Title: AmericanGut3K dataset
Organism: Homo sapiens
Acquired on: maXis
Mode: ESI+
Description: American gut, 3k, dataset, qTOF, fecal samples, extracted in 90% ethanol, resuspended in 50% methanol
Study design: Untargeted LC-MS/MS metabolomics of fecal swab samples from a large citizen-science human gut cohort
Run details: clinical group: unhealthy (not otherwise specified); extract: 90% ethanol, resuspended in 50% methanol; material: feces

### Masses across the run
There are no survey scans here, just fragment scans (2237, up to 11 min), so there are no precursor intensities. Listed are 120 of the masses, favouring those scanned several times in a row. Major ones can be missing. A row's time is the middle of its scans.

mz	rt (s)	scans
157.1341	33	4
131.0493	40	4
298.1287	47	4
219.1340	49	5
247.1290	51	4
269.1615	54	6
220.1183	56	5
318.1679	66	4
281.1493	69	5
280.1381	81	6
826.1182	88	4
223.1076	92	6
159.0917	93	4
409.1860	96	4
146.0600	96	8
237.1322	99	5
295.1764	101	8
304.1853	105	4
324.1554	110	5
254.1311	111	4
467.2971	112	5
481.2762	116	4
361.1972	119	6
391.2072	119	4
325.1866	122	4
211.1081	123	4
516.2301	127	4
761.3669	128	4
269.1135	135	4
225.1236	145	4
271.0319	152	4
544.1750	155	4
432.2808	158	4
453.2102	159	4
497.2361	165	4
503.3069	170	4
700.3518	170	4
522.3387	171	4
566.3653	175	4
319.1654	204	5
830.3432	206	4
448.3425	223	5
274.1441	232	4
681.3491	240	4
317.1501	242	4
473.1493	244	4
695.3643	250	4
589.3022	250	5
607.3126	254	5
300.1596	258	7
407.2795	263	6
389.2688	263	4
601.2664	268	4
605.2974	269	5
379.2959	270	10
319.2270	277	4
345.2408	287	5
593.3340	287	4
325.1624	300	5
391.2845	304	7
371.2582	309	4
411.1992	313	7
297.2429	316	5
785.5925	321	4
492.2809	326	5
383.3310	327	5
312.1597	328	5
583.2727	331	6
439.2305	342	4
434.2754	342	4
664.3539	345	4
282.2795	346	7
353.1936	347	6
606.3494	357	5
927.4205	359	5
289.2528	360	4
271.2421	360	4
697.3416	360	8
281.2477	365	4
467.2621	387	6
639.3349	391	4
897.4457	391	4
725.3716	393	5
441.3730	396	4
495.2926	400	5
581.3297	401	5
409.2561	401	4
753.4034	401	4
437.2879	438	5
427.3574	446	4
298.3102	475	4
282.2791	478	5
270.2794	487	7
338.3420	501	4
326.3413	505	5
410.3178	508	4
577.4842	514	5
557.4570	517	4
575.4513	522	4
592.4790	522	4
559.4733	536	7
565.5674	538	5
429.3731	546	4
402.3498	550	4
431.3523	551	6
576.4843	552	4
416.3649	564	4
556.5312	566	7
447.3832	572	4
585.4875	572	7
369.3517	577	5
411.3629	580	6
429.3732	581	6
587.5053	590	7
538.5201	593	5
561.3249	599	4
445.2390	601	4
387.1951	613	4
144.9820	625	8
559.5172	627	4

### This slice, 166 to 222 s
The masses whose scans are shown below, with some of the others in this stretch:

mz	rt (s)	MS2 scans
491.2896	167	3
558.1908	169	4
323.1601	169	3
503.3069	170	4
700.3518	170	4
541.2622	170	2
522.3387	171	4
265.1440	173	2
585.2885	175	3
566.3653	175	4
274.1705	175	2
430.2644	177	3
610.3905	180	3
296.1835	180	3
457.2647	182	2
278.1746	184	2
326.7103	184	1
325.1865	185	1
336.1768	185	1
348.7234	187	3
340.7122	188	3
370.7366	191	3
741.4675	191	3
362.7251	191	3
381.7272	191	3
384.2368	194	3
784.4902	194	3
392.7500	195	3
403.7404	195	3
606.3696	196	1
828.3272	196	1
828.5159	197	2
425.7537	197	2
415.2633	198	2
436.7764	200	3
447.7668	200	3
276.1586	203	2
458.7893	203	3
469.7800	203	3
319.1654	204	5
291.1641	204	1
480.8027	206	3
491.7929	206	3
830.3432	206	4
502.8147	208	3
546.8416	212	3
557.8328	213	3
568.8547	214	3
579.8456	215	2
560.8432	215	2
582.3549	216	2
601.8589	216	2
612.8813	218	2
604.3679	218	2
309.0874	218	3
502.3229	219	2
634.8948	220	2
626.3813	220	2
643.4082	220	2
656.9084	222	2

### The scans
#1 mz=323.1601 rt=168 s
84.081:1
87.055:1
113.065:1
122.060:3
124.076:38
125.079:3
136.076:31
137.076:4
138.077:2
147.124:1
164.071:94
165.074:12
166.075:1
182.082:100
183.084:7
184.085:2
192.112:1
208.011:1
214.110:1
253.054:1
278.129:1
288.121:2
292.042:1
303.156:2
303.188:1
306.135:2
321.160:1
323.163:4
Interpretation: Tentative composition C16H23N2O5+.
Fragment ions: 124.076 C7H10NO+ loss of C9H13NO4; 136.076 C8H10NO+ loss of C8H13NO4; 164.071 C9H10NO2+ loss of C7H13NO3; 182.082 C9H12NO3+ loss of C7H11NO2

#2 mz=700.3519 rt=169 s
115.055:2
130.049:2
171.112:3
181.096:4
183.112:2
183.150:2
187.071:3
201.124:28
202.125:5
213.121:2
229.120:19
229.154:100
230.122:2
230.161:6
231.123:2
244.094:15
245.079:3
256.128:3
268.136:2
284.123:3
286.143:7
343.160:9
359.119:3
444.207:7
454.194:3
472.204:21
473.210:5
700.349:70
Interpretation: Tentative composition C30H50N7O12+.
Fragment ions: 201.124 C9H17N2O3+; 229.120 C11H13N6+; 229.154 C11H21N2O3+; 472.204 C19H30N5O9+; 700.349 C30H50N7O12+ precursor

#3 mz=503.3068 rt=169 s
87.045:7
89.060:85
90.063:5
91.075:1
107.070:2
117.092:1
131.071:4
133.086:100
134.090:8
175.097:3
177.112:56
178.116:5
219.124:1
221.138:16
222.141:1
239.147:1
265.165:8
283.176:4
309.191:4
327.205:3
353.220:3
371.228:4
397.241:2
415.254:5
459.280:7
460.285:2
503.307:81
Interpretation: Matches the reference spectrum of undecaethylene glycol. Formula C22H46O12, ion [M+H]+, structure OCCOCCOCCOCCOCCOCCOCCOCCOCCOCCOCCO.
Fragment ions: 87.045 C4H7O2+; 89.060 C4H9O2+ (piece *CCOCCO); 107.070 C4H11O3+ (piece *OCCOCCO); 117.092 C6H13O2+; 131.071 C6H11O3+; 133.086 C6H13O3+ (piece *CCOCCOCCO); 175.097 C8H15O4+; 177.112 C8H17O4+ (piece *CCOCCOCCOCCO); 221.138 C10H21O5+ (piece *CCOCCOCCOCCOCCO); 265.165 C12H25O6+ (piece *CCOCCOCCOCCOCCOCCO); 283.176 C12H27O7+ (piece *OCCOCCOCCOCCOCCOCCO); 503.307 C22H47O12+ precursor

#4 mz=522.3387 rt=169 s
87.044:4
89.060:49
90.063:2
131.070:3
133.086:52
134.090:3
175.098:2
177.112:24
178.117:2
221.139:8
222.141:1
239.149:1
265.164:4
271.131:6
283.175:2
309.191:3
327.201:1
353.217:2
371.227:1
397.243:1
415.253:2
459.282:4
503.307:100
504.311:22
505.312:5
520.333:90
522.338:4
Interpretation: Fragments with one fitting formula: 133.086 C6H13O3+, 89.060 C4H9O2+. Commonly read as 133.086 (polyethylene glycol unit), 89.060 (polyethylene glycol unit), though other structures fit.

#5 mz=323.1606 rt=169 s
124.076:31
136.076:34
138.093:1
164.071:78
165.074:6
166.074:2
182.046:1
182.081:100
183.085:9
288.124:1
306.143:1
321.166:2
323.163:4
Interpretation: Tentative composition C16H23N2O5+.
Fragment ions: 124.076 C7H10NO+ loss of C9H13NO4; 136.076 C8H10NO+ loss of C8H13NO4; 164.071 C9H10NO2+ loss of C7H13NO3; 182.081 C9H12NO3+ loss of C7H11NO2; 323.163 C16H23N2O5+ precursor

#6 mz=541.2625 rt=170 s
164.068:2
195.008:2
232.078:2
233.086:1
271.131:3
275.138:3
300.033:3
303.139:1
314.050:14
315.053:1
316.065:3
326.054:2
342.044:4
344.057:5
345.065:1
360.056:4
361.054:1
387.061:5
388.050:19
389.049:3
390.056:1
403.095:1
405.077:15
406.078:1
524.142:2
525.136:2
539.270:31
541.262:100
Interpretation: Elutes with scan 3, and together they fit one molecule, C22H46O12, as [M+H]+ there and [M+K]+ here. That would make the ion C22H46KO12+.

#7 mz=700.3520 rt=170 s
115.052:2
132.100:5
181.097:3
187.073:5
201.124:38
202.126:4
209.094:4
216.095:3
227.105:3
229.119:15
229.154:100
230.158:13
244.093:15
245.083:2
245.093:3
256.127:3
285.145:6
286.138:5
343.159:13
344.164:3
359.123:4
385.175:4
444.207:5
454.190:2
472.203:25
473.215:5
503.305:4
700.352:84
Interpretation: Tentative composition C30H50N7O12+.
Fragment ions: 187.073 C8H7N6+; 201.124 C9H17N2O3+; 229.154 C11H21N2O3+; 244.093 C9H14N3O5+; 285.145 C13H21N2O5+; 343.159 C13H27O10+; 472.203 C19H30N5O9+; 700.352 C30H50N7O12+ precursor

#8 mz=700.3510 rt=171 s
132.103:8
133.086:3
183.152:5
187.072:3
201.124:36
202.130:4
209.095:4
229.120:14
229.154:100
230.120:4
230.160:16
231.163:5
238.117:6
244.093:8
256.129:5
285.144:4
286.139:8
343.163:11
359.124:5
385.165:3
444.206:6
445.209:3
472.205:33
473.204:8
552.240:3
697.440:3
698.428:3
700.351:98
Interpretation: Tentative composition C30H50N7O12+.
Fragment ions: 132.103 C6H14NO2+; 201.124 C9H17N2O3+; 229.120 C11H13N6+; 229.154 C11H21N2O3+; 244.093 C9H14N3O5+; 256.129 C11H18N3O4+; 285.144 C13H21N2O5+; 286.139 C12H20N3O5+; 472.205 C19H30N5O9+; 473.204 C22H33O11+; 700.351 C30H50N7O12+ precursor

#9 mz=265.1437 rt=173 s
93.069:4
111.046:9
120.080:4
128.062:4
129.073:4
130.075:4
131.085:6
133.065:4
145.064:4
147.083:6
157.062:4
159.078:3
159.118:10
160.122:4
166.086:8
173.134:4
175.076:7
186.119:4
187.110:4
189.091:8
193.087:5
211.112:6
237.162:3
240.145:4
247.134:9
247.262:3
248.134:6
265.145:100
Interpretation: Neutral losses: H2O to 247.134, 3 H2O to 211.112. Fragments with one fitting formula: 131.085 C10H11+.

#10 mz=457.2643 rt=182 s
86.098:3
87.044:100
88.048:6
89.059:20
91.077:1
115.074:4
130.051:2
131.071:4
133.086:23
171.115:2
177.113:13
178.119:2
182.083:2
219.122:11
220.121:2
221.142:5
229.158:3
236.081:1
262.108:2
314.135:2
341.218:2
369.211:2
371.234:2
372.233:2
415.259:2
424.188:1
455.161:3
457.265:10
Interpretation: Ion formula C20H41O11+; adduct and structure open.
Fragment ions: 87.044 C4H7O2+; 89.059 C4H9O2+; 133.086 C6H13O3+; 177.113 C8H17O4+; 457.265 C20H41O11+ precursor

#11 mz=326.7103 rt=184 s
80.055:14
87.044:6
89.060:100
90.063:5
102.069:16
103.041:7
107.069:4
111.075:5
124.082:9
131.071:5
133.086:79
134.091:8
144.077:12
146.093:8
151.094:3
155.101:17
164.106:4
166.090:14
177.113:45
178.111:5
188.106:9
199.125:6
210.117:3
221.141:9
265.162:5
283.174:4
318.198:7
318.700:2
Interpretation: Fragments with one fitting formula: 89.060 C4H9O2+, 87.044 C4H7O2+. Commonly read as 89.060 (polyethylene glycol unit), though other structures fit.

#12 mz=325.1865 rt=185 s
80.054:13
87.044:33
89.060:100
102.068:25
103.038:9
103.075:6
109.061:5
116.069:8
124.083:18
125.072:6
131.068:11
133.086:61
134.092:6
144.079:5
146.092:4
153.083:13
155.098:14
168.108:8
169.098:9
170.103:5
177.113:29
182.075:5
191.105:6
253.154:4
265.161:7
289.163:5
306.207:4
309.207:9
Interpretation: Tentative composition C14H29O8+. A better scan would help confirm this.
Possible structures for C14H28O8 [M+H]+ (probability): COC(=O)CCOCCOCCOCCOCCOCCO (11%); formylmethyl hexaethylene glycol, O=CCOCCOCCOCCOCCOCCOCCO (11%); CCOC(=O)COCCOCCOCCOCCOCCO (5%); none of these (73%)
Fragment ions: 87.044 C4H7O2+; 89.060 C4H9O2+; 103.038 C4H7O3+; 103.075 C5H11O2+; 133.086 C6H13O3+ loss of C8H16O5; 177.113 C8H17O4+ loss of C6H12O4

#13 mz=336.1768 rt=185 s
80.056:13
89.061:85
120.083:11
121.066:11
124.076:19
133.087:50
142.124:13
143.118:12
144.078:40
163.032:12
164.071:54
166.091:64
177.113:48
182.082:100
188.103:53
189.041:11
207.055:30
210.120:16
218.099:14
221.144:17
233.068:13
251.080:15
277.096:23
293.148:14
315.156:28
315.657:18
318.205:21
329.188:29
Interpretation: Fragments with one fitting formula: 143.118 C7H15N2O+, 133.087 C6H13O3+, 124.076 C7H10NO+. Commonly read as 133.087 (polyethylene glycol unit), though other structures fit.

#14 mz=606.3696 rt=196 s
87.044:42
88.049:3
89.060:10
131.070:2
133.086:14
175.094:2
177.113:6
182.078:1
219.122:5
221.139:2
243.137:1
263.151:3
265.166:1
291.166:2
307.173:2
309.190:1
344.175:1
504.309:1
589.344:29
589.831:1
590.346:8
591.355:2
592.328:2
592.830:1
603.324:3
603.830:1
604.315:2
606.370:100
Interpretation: C26H56NO14+; most likely C26H52O14 as [M+NH4]+. No structure assigned.
Possible structures for C26H52O14 [M+NH4]+ (probability): CC(=O)OCCOCCOCCOCCOCCOCCOCCOCCOCCOCCOCCOCCO (in silico) (18%); COC(=O)CCOCCOCCOCCOCCOCCOCCOCCOCCOCCOCCOCCO (4%); none of these (78%)
Fragment ions: 87.044 C4H7O2+; 89.060 C4H9O2+; 133.086 C6H13O3+; 219.122 C10H19O5+; 589.344 C26H53O14+ loss of NH3; 606.370 C26H56NO14+ precursor

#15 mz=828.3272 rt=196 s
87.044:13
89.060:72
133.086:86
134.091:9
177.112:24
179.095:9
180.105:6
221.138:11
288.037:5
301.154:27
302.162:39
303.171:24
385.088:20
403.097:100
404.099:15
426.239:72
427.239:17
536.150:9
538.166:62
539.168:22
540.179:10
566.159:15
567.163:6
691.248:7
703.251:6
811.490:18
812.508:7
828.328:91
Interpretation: Fragments with one fitting formula: 133.086 C6H13O3+, 89.060 C4H9O2+, 87.044 C4H7O2+. Commonly read as 133.086 (polyethylene glycol unit), 89.060 (polyethylene glycol unit), though other structures fit.

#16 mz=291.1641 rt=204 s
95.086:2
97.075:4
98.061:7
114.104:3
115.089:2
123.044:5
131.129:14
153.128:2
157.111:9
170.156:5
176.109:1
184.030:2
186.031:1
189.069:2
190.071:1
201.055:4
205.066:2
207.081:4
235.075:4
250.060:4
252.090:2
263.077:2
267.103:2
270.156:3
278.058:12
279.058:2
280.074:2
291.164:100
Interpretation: Fragments with one fitting formula: 153.128 C10H17O+, 131.129 C5H15N4+, 95.086 C7H11+.

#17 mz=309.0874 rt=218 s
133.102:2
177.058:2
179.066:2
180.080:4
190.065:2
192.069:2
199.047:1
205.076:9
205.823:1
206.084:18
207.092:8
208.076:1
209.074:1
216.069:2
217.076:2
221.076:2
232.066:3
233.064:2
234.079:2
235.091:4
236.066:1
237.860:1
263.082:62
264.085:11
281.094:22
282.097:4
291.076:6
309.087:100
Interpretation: Likely Flazin, O=C(O)c1cc2c([nH]c3ccccc32)c(-c2ccc(CO)o2)n1 (C17H12N2O4, [M+H]+). Likely class: Harmala alkaloids.
Possible structures for C17H12N2O4 [M+H]+ (probability): Flazin, O=C(O)c1cc2c([nH]c3ccccc32)c(-c2ccc(CO)o2)n1 (80%); none of these (20%)
Fragment ions: 180.080 C13H10N+ loss of C4H3NO4; 205.076 C14H9N2+ loss of C3H4O4; 206.084 C14H10N2+•; 207.092 C14H11N2+ loss of C3H2O4; 263.082 C16H11N2O2+ loss of CH2O2; 291.076 C17H11N2O3+ loss of H2O; 309.087 C17H13N2O4+ precursor

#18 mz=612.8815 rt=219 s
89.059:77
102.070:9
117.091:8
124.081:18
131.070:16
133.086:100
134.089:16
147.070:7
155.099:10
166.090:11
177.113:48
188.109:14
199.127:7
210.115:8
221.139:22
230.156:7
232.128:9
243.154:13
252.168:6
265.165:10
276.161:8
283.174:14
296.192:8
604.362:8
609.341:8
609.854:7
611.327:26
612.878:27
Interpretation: Fragments with one fitting formula: 133.086 C6H13O3+, 117.091 C6H13O2+, 89.059 C4H9O2+. Commonly read as 133.086 (polyethylene glycol unit), 89.059 (polyethylene glycol unit), though other structures fit.

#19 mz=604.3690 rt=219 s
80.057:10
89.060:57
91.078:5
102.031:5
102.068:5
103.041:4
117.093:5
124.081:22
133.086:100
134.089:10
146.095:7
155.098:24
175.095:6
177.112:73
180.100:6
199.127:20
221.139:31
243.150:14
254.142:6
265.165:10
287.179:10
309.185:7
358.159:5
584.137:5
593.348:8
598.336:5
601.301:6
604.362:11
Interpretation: Tentative composition C30H54NO11+. A better scan would help confirm this.
Fragment ions: 89.060 C4H9O2+; 133.086 C6H13O3+; 146.095 C10H12N+; 177.112 C8H17O4+; 221.139 C10H21O5+; 265.165 C12H25O6+; 287.179 C22H23+; 309.185 C21H25O2+

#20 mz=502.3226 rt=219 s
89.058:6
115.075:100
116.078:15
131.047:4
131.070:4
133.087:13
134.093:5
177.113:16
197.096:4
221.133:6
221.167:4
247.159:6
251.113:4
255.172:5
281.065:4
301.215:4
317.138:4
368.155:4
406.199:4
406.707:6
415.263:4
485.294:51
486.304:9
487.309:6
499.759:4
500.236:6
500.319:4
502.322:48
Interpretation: Tentative composition C22H48NO11+. A better scan would help confirm this.
Fragment ions: 115.075 C6H11O2+; 197.096 C14H13O+; 221.133 C17H17+; 251.113 C10H19O7+; 485.294 C22H45O11+ loss of NH3; 502.322 C22H48NO11+ precursor

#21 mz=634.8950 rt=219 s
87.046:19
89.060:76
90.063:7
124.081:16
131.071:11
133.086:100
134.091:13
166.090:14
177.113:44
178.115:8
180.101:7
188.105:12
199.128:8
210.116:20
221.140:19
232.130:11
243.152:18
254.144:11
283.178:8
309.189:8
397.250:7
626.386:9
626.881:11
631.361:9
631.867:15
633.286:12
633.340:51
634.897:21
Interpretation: Fragments with one fitting formula: 133.086 C6H13O3+, 131.071 C6H11O3+, 89.060 C4H9O2+. Commonly read as 133.086 (polyethylene glycol unit), 89.060 (polyethylene glycol unit), though other structures fit.

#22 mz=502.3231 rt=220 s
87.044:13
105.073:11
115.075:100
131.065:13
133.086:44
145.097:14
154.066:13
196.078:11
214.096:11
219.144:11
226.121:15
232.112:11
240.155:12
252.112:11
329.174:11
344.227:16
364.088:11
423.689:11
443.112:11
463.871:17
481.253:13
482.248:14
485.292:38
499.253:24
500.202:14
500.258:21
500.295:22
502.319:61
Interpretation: Fragments with one fitting formula: 145.097 C6H13N2O2+, 133.086 C6H13O3+, 115.075 C6H11O2+, 87.044 C4H7O2+. Commonly read as 133.086 (polyethylene glycol unit), though other structures fit.

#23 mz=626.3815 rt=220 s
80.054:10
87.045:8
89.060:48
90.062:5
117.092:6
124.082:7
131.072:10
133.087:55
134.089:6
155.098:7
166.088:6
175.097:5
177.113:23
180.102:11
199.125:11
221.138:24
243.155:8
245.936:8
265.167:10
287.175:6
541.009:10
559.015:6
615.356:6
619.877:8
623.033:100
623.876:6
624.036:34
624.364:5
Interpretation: Fragments with one fitting formula: 133.087 C6H13O3+, 89.060 C4H9O2+. Commonly read as 133.087 (polyethylene glycol unit), 89.060 (polyethylene glycol unit), though other structures fit.

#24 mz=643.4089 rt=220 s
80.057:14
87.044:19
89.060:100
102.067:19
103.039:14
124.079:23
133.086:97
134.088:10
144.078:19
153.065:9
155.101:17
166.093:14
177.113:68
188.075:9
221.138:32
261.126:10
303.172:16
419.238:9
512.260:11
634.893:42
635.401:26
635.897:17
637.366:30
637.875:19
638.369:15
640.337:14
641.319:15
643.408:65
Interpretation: Fragments with one fitting formula: 103.039 C4H7O3+, 89.060 C4H9O2+, 87.044 C4H7O2+. Commonly read as 89.060 (polyethylene glycol unit), though other structures fit.

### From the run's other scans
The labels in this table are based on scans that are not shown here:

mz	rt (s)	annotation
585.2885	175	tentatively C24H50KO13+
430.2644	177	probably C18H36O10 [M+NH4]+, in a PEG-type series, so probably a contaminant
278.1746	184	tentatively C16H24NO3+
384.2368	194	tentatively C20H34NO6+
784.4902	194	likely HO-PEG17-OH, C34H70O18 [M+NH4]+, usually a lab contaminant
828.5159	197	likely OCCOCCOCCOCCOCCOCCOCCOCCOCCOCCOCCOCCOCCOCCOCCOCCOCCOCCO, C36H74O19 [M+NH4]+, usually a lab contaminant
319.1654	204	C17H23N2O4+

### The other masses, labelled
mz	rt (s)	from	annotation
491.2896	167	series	probably an ethoxylated polymer, one of a series with steps of C2H4O
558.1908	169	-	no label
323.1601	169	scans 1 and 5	tentatively C16H23N2O5+
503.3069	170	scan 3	putatively undecaethylene glycol, C22H46O12 [M+H]+, usually a lab contaminant
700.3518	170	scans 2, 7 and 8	tentatively C30H50N7O12+
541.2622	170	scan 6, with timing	probably [M+K]+ of the molecule that gives 503.3069 (putatively undecaethylene glycol), usually a lab contaminant
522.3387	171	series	probably an ethoxylated polymer, one of a series with steps of C2H4O
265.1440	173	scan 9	no label
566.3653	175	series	probably an ethoxylated polymer, one of a series with steps of C2H4O
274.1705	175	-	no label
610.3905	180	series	probably an ethoxylated polymer, one of a series with steps of C2H4O
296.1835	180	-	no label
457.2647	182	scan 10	C20H41O11+
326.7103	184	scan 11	no label
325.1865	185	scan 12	tentatively C14H29O8+
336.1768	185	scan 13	no label
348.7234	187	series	probably an ethoxylated polymer, one of a series with steps of C2H4O
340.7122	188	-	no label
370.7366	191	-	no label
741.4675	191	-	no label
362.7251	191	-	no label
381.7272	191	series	probably an ethoxylated polymer, one of a series with steps of C2H4O
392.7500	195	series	probably an ethoxylated polymer, one of a series with steps of C2H4O
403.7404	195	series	probably an ethoxylated polymer, one of a series with steps of C2H4O
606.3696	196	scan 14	probably C26H52O14 [M+NH4]+, in a PEG-type series, so probably a contaminant
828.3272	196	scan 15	no label
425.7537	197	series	probably an ethoxylated polymer, one of a series with steps of C2H4O
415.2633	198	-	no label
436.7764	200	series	probably an ethoxylated polymer, one of a series with steps of C2H4O
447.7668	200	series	probably an ethoxylated polymer, one of a series with steps of C2H4O
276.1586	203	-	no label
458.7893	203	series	probably an ethoxylated polymer, one of a series with steps of C2H4O
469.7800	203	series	probably an ethoxylated polymer, one of a series with steps of C2H4O
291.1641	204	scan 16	no label
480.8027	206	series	probably an ethoxylated polymer, one of a series with steps of C2H4O
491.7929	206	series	probably an ethoxylated polymer, one of a series with steps of C2H4O
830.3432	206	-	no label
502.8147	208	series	probably an ethoxylated polymer, one of a series with steps of C2H4O
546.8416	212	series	probably an ethoxylated polymer, one of a series with steps of C2H4O
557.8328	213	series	probably an ethoxylated polymer, one of a series with steps of C2H4O
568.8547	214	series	probably an ethoxylated polymer, one of a series with steps of C2H4O
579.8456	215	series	probably an ethoxylated polymer, one of a series with steps of C2H4O
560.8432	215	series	probably an ethoxylated polymer, one of a series with steps of C2H4O
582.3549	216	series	probably an ethoxylated polymer, one of a series with steps of C2H4O
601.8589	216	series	probably an ethoxylated polymer, one of a series with steps of C2H4O
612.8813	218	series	probably an ethoxylated polymer, one of a series with steps of C2H4O
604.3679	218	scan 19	tentatively C30H54NO11+, in a PEG-type series, so probably a contaminant
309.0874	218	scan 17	likely Flazin, C17H12N2O4 [M+H]+
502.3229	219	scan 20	tentatively C22H48NO11+
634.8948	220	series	probably an ethoxylated polymer, one of a series with steps of C2H4O
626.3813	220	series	probably an ethoxylated polymer, one of a series with steps of C2H4O
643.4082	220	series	probably an ethoxylated polymer, one of a series with steps of C2H4O
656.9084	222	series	probably an ethoxylated polymer, one of a series with steps of C2H4O

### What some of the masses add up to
- At 170 s, 2 masses probably come from one molecule, putatively undecaethylene glycol (C22H46O12), usually a lab contaminant: 503.3069 [M+H]+ and 541.2622 [M+K]+.